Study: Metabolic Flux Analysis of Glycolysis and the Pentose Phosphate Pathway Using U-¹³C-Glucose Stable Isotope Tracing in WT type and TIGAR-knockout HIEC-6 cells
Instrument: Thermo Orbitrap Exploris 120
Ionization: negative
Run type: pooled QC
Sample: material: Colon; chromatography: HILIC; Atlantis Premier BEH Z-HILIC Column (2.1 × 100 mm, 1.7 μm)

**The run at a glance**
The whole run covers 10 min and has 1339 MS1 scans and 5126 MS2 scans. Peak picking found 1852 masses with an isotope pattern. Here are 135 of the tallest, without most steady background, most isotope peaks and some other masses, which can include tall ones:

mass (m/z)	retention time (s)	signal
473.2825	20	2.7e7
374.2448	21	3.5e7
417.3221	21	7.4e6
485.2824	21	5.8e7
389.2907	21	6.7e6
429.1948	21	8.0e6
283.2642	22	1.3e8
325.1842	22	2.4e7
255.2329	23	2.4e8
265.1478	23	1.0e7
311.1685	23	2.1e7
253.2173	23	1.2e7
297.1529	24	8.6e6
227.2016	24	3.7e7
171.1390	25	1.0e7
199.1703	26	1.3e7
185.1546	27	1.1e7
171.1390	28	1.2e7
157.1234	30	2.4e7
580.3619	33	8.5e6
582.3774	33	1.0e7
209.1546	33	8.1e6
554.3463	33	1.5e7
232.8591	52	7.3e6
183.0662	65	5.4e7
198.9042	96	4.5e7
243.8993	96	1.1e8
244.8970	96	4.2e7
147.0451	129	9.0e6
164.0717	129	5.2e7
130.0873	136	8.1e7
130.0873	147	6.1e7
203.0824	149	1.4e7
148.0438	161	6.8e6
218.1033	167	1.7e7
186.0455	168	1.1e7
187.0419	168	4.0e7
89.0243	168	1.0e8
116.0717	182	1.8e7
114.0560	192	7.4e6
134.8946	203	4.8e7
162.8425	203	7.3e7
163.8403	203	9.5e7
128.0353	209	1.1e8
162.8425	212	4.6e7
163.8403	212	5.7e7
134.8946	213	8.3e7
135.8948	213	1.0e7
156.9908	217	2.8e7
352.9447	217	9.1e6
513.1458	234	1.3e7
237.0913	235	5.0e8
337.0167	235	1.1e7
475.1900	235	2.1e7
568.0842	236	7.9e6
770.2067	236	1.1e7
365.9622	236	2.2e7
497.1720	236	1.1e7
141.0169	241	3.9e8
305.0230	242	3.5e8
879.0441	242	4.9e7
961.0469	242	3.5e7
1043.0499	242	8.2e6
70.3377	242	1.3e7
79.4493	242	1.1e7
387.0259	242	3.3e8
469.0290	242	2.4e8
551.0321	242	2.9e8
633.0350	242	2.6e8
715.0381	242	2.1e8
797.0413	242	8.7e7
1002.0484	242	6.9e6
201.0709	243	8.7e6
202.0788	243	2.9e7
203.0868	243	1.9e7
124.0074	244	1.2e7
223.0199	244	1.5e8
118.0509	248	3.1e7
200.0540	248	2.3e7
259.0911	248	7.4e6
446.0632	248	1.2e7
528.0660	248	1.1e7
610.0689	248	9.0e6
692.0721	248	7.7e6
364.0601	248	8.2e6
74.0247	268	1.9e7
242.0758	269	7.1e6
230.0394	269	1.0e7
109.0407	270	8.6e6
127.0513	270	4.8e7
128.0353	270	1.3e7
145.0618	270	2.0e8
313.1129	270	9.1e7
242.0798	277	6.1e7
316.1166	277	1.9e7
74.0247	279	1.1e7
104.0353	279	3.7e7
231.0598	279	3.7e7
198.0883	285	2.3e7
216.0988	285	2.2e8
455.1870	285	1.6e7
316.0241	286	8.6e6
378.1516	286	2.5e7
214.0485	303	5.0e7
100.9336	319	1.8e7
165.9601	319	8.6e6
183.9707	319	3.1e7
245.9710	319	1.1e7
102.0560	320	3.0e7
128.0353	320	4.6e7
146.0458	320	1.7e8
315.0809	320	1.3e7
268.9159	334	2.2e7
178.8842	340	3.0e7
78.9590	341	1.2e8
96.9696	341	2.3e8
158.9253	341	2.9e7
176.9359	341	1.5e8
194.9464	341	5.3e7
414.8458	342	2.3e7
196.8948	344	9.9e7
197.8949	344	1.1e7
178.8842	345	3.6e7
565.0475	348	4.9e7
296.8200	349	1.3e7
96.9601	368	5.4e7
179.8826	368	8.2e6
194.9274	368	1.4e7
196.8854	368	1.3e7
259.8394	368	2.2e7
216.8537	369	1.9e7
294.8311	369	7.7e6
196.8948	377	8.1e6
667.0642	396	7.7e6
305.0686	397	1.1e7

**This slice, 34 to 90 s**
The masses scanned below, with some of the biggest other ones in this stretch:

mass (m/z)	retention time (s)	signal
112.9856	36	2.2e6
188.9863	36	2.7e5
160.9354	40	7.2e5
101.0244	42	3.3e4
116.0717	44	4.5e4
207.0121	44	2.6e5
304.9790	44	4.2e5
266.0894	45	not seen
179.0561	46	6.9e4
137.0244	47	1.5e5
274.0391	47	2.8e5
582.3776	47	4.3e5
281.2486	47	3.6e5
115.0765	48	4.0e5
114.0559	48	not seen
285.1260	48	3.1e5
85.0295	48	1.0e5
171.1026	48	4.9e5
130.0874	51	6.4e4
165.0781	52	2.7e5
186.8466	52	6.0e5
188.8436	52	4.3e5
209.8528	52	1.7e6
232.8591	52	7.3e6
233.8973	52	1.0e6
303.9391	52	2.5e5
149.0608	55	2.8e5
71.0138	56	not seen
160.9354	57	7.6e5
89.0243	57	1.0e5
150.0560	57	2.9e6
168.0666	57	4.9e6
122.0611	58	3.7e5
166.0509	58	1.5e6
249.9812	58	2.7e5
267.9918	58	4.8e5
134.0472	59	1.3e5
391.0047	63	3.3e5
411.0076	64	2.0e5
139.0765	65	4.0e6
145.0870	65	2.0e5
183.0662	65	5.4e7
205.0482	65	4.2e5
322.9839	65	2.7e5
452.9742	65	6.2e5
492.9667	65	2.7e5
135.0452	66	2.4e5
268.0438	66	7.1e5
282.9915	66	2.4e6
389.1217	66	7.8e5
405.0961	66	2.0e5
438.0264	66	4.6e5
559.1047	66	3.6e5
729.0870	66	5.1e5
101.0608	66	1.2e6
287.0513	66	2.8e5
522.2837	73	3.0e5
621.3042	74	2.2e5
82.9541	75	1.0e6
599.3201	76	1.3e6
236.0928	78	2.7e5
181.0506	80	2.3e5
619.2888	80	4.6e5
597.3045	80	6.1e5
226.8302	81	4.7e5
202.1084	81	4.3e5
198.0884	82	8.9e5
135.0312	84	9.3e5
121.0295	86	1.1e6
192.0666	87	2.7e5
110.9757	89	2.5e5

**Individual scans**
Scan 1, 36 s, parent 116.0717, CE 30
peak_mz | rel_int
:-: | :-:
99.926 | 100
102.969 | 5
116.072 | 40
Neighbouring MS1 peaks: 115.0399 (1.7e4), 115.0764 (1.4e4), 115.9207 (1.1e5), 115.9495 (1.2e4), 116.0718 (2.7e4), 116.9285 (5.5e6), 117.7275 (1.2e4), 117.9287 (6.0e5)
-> Ion formula C5H10NO2-; adduct and structure open. The spectrum may be mixed.

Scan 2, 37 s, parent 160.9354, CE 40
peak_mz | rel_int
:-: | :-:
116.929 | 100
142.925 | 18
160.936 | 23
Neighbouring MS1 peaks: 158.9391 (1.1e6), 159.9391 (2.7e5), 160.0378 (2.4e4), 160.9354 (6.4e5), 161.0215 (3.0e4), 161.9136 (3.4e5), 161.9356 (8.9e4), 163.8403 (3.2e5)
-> Reads as inorganic or metal-containing ion.

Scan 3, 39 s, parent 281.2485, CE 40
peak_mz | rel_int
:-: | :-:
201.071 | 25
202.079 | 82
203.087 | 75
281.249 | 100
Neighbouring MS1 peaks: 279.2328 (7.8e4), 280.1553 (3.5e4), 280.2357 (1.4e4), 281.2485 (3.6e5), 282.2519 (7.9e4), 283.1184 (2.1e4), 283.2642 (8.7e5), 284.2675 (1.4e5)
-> Ion formula C18H33O2-; adduct and structure open. May be an in-source fragment. Some main peaks are unassigned, so the spectrum may be mixed.

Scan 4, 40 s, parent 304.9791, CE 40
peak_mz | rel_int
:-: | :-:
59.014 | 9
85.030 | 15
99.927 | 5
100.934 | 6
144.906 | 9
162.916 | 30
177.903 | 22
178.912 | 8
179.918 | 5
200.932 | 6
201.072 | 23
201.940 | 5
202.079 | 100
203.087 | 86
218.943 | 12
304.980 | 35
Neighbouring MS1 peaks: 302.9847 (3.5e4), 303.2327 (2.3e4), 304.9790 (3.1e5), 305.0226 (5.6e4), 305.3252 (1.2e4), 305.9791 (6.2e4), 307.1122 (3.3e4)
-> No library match. Formula: undetermined. Small ions: 85.030 C4H5O2-, 59.014 C2H3O2-.

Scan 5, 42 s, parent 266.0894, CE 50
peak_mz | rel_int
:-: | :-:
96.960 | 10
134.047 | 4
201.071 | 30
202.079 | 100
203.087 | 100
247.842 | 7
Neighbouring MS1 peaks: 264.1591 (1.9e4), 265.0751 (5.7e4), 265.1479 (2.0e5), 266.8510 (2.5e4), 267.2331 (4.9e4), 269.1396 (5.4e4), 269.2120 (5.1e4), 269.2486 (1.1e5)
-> Best ion formula, uncertain: C10H12N5O4-. Some main peaks are unassigned, so the spectrum may be mixed.

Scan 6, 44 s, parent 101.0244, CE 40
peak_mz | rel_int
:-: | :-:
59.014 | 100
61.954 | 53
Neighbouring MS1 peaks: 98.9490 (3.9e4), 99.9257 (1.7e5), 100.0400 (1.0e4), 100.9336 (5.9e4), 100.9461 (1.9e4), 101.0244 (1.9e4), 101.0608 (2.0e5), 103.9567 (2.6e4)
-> Ion formula C4H5O3-; adduct and structure open. This scan alone may not settle the call. The spectrum may be mixed.
Peaks: 59.014 C2H3O2- (C2H2O lost)

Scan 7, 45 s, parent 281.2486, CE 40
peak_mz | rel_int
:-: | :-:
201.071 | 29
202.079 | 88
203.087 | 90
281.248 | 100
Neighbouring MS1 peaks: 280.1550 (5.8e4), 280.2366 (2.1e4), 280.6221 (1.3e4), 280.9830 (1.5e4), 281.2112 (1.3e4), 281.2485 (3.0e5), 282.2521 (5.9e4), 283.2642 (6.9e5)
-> Ion formula C18H33O2-; adduct and structure open. May be an in-source fragment. Some main peaks are unassigned, so the spectrum may be mixed.

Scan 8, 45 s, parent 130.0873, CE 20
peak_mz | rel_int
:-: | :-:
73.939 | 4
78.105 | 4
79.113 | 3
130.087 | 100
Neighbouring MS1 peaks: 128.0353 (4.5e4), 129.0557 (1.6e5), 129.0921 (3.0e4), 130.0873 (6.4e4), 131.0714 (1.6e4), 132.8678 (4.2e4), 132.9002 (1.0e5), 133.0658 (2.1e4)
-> Ion formula C6H12NO2-; adduct and structure open.

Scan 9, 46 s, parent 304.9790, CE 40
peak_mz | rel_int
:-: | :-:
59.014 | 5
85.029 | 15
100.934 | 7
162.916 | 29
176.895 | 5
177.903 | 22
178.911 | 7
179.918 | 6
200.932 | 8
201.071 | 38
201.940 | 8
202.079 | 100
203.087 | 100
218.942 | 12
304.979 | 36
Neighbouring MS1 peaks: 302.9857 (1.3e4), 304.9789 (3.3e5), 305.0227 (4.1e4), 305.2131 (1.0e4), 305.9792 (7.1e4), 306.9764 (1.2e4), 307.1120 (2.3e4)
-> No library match. Formula: undetermined. Small ions: 85.029 C4H5O2-, 59.014 C2H3O2-.

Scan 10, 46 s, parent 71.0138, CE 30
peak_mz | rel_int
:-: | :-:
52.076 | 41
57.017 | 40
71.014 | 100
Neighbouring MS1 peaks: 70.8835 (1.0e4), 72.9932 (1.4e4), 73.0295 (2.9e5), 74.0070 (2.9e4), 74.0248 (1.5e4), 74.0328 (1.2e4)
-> Best ion formula, uncertain: C3H3O2-. May be an in-source fragment.

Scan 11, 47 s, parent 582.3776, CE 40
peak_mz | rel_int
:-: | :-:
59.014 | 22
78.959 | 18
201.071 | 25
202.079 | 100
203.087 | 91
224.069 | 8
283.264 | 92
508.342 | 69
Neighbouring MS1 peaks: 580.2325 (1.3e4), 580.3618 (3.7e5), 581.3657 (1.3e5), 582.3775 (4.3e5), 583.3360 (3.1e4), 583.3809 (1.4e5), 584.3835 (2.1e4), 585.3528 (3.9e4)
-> Likely the lipid LPC 18:0 (C26H54NO7P, [M+CH3COO]-).
Peaks: 508.342 C25H51NO7P- (C3H6O2 lost) | 283.264 C18H35O2- | 224.069 C7H15NO5P- | 78.959 O3P- | 59.014 C2H3O2-

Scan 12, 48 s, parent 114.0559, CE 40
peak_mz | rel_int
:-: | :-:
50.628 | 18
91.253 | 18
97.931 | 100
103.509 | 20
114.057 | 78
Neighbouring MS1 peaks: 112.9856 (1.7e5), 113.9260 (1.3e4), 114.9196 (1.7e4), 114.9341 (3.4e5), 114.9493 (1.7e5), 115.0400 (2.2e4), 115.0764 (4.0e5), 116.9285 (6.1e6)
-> Best ion formula, uncertain: C5H8NO2-. This scan alone may not settle the call. Some main peaks are unassigned, so the spectrum may be mixed.

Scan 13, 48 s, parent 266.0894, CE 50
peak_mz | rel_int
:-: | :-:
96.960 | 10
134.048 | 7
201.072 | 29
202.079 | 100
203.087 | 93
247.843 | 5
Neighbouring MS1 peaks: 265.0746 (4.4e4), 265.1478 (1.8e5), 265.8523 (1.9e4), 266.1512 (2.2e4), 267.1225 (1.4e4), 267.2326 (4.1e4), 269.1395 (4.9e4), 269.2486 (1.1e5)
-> Best ion formula, uncertain: C10H12N5O4-. Some main peaks are unassigned, so the spectrum may be mixed.

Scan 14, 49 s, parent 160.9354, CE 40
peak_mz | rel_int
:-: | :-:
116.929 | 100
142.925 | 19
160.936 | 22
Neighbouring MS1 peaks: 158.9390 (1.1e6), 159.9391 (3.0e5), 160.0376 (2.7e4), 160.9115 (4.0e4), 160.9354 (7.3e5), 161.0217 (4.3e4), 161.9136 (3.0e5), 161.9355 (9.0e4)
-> Reads as inorganic or metal-containing ion.

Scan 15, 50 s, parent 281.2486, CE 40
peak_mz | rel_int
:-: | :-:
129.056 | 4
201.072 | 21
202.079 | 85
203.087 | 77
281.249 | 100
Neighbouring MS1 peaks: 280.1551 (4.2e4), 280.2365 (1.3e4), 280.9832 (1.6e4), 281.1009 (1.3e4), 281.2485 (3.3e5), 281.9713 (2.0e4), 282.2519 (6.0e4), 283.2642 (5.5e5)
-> Ion formula C18H33O2-; adduct and structure open. Some main peaks are unassigned, so the spectrum may be mixed.

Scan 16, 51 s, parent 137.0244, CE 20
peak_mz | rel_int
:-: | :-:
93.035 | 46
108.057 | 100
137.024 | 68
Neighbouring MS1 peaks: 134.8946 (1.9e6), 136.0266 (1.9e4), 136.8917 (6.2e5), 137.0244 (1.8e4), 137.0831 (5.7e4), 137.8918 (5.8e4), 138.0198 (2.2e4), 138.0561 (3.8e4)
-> Likely formula C7H6O3 ([M-H]-, ion C7H5O3-). The spectrum may be mixed.

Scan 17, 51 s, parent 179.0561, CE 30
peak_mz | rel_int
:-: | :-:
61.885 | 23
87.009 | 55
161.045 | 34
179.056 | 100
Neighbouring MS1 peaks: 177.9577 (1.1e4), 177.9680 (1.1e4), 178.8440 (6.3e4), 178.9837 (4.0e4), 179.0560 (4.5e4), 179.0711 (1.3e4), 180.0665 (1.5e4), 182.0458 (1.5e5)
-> Likely formula C6H12O6 ([M-H]-, ion C6H11O6-). The spectrum may be mixed.
Structure candidates for C6H12O6 [M-H]-, most likely first: 0.30 myo-Inositol, OC1C(O)C(O)C(O)C(O)C1O | 0.04 3-deoxy-arabino-hexonic acid, O=C(O)C(O)CC(O)C(O)CO | 0.66 other
Peaks: 179.056 C6H11O6- (precursor) | 161.045 C6H9O5- (H2O lost) | 87.009 C3H3O3- (C3H8O3 lost)

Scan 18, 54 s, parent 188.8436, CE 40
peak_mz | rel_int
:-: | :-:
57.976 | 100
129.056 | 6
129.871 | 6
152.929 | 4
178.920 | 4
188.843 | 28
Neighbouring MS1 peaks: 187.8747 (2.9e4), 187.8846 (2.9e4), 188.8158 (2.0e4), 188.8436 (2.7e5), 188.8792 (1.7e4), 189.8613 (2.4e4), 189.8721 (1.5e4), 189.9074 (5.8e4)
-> Reads as inorganic or metal-containing ion.

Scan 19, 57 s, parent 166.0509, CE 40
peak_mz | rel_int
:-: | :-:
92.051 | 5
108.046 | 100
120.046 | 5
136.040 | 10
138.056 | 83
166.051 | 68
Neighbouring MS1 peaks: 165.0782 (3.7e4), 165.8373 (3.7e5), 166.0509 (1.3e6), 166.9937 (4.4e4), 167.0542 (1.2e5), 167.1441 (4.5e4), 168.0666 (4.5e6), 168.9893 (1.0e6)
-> Pyridoxal, C8H9NO3, [M-H]-, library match (level 2). SMILES Cc1ncc(CO)c(C=O)c1O.
Peaks: 166.051 C8H8NO3- (precursor) | 138.056 C7H8NO2- (CO lost) | 136.040 C7H6NO2- (CH2O lost) | 120.046 C7H6NO- (CH2O2 lost) | 108.046 C6H6NO- (C2H2O2 lost) | 92.051 C6H6N- (C2H2O3 lost)

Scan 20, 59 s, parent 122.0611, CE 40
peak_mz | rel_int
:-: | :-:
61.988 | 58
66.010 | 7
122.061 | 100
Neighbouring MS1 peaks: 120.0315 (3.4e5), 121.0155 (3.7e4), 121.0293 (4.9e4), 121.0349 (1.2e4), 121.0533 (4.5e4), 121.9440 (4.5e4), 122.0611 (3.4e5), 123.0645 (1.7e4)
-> Best ion formula, uncertain: C7H8NO-. This ion alone may not settle the call.

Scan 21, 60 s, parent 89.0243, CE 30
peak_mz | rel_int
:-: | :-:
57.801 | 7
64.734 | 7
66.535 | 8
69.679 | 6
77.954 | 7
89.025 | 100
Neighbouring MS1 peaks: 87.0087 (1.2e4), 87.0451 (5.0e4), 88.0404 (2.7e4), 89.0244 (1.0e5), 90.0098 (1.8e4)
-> Best ion formula, uncertain: C3H5O3-. This scan alone may not settle the call.

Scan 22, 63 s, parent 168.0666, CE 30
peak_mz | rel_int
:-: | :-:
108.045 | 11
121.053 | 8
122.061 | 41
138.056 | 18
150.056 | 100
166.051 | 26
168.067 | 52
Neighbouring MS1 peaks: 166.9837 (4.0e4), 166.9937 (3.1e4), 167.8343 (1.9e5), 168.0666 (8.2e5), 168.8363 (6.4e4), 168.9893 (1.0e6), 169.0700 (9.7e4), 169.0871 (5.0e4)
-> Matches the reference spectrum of pyridoxine. Formula C8H11NO3, ion [M-H]-, structure Cc1ncc(CO)c(CO)c1O.
Peaks: 168.067 C8H10NO3- (precursor) | 150.056 C8H8NO2- (H2O lost) | 138.056 C7H8NO2- (CH2O lost) | 122.061 C7H8NO- (CH2O2 lost) | 108.045 C6H6NO- (C2H4O2 lost)

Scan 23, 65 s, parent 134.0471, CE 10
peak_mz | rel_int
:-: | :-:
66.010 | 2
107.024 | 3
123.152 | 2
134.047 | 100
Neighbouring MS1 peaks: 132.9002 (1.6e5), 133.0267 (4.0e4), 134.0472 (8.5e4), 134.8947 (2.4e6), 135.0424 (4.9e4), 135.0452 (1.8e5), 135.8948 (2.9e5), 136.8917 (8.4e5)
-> Ion formula C5H4N5-; adduct and structure open.

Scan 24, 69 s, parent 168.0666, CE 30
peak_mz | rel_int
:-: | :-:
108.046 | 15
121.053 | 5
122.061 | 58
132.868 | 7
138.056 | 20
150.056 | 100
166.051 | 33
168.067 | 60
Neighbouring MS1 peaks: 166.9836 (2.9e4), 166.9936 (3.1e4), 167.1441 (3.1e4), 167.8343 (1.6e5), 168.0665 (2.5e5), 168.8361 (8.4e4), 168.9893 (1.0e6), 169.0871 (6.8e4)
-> C8H11NO3, seen as [M-H]-. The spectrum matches pyridoxine, Cc1ncc(CO)c(CO)c1O (MSI level 2).
Peaks: 168.067 C8H10NO3- (precursor) | 150.056 C8H8NO2- (H2O lost) | 138.056 C7H8NO2- (CH2O lost) | 122.061 C7H8NO- (CH2O2 lost) | 108.046 C6H6NO- (C2H4O2 lost)

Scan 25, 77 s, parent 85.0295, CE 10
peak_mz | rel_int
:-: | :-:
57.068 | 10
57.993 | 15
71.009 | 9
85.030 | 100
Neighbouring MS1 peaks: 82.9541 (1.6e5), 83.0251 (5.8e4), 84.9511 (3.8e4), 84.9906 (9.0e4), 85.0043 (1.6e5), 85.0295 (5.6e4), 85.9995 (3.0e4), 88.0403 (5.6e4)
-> Best ion formula, uncertain: C4H5O2-. The spectrum may be mixed.

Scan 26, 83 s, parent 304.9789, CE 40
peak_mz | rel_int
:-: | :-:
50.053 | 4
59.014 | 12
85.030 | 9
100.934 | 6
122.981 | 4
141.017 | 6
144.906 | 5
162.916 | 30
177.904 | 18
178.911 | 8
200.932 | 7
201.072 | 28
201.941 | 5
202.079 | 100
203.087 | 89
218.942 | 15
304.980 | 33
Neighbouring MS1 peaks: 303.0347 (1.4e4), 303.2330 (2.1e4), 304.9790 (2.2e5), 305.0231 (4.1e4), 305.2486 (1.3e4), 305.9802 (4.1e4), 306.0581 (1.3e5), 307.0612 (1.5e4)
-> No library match. Formula: undetermined. Small ions: 85.030 C4H5O2-, 59.014 C2H3O2-.

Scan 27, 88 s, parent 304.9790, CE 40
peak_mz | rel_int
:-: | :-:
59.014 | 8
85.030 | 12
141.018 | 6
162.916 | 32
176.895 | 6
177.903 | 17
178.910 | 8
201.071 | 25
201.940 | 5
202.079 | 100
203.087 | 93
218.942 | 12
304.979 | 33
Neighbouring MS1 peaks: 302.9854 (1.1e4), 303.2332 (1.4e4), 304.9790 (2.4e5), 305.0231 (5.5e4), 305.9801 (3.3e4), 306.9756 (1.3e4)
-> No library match. Formula: undetermined. Small ions: 85.030 C4H5O2-, 59.014 C2H3O2-.

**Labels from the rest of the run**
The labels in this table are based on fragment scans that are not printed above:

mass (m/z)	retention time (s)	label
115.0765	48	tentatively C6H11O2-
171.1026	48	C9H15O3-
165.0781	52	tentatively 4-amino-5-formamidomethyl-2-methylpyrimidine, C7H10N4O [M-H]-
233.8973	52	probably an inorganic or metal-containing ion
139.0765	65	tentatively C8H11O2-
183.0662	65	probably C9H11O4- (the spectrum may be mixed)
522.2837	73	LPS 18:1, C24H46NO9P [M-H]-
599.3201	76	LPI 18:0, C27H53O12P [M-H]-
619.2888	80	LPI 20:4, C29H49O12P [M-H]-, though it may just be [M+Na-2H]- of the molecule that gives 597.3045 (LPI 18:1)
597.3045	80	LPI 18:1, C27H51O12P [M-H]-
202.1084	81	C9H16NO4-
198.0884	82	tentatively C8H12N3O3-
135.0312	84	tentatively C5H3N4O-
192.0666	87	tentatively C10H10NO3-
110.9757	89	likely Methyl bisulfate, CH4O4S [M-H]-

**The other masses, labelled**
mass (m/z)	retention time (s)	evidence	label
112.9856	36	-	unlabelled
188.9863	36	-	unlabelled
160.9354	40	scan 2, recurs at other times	probably an inorganic or metal-containing ion (perhaps background, or a peak's tail)
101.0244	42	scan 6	probably C4H5O3- (the spectrum may be mixed)
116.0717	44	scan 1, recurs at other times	probably C5H10NO2- (the spectrum may be mixed) (perhaps background, or a peak's tail)
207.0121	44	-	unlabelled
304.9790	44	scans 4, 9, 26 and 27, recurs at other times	unlabelled (perhaps background, or a peak's tail)
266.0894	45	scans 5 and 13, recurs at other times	tentatively C10H12N5O4- (the spectrum may be mixed) (not in the survey scan, so doubtful) (perhaps background, or a peak's tail)
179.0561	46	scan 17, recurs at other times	probably C6H12O6 [M-H]- (the spectrum may be mixed) (perhaps background, or a peak's tail)
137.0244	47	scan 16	probably C7H6O3 [M-H]- (the spectrum may be mixed)
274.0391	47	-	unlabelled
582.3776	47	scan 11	likely LPC 18:0, C26H54NO7P [M+CH3COO]-
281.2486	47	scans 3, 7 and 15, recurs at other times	probably C18H33O2- (the spectrum may be mixed) (perhaps background, or a peak's tail)
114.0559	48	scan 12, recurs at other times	tentatively C5H8NO2- (the spectrum may be mixed) (not in the survey scan, so doubtful) (perhaps background, or a peak's tail)
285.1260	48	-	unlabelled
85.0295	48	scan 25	tentatively C4H5O2- (the spectrum may be mixed)
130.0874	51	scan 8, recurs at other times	probably C6H12NO2- (perhaps background, or a peak's tail)
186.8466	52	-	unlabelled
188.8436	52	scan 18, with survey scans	probably an isotope peak of 186.8466
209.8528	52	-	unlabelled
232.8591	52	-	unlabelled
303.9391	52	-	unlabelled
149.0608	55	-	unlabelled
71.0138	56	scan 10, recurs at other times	tentatively C3H3O2- (not in the survey scan, so doubtful) (perhaps background, or a peak's tail)
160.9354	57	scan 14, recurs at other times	probably an inorganic or metal-containing ion (perhaps background, or a peak's tail)
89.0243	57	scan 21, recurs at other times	tentatively C3H5O3- (perhaps background, or a peak's tail)
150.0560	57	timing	probably [M-H-H2O]- of the molecule that gives 168.0666 (putatively pyridoxine)
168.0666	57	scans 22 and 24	putatively pyridoxine, C8H11NO3 [M-H]-
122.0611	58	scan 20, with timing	C7H8NO-, probably an in-source fragment of the molecule that gives 168.0666 (putatively pyridoxine)
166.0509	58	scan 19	putatively Pyridoxal, C8H9NO3 [M-H]-
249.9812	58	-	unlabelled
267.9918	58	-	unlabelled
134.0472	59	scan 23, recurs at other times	C5H4N5- (perhaps background, or a peak's tail)
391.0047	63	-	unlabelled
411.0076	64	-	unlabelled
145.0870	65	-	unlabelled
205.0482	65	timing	probably [M+Na-2H]- of the molecule that gives 183.0662 (C9H12O4)
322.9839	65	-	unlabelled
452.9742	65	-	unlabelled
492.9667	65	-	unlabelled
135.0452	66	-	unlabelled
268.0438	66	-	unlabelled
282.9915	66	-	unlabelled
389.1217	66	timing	probably [2M+Na-2H]- of the molecule that gives 183.0662 (C9H12O4)
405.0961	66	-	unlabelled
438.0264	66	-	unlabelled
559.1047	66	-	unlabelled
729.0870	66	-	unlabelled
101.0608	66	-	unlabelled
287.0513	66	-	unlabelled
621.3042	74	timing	probably [M+Na-2H]- of the molecule that gives 599.3201 (LPI 18:0)
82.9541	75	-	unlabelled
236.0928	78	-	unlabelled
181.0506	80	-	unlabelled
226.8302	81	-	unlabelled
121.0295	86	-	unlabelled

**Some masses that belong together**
- At 57 s, 3 masses probably come from one molecule, putatively pyridoxine (C8H11NO3): 168.0666 [M-H]-, 150.0560 [M-H-H2O]- and 122.0611 fragment.
- At 65 s, 3 masses probably come from one molecule, C9H12O4: 183.0662 [M-H]-, 205.0482 [M+Na-2H]- and 389.1217 [2M+Na-2H]-.
- At 76 s, 2 masses probably come from one molecule, LPI 18:0 (C27H53O12P): 599.3201 [M-H]- and 621.3042 [M+Na-2H]-.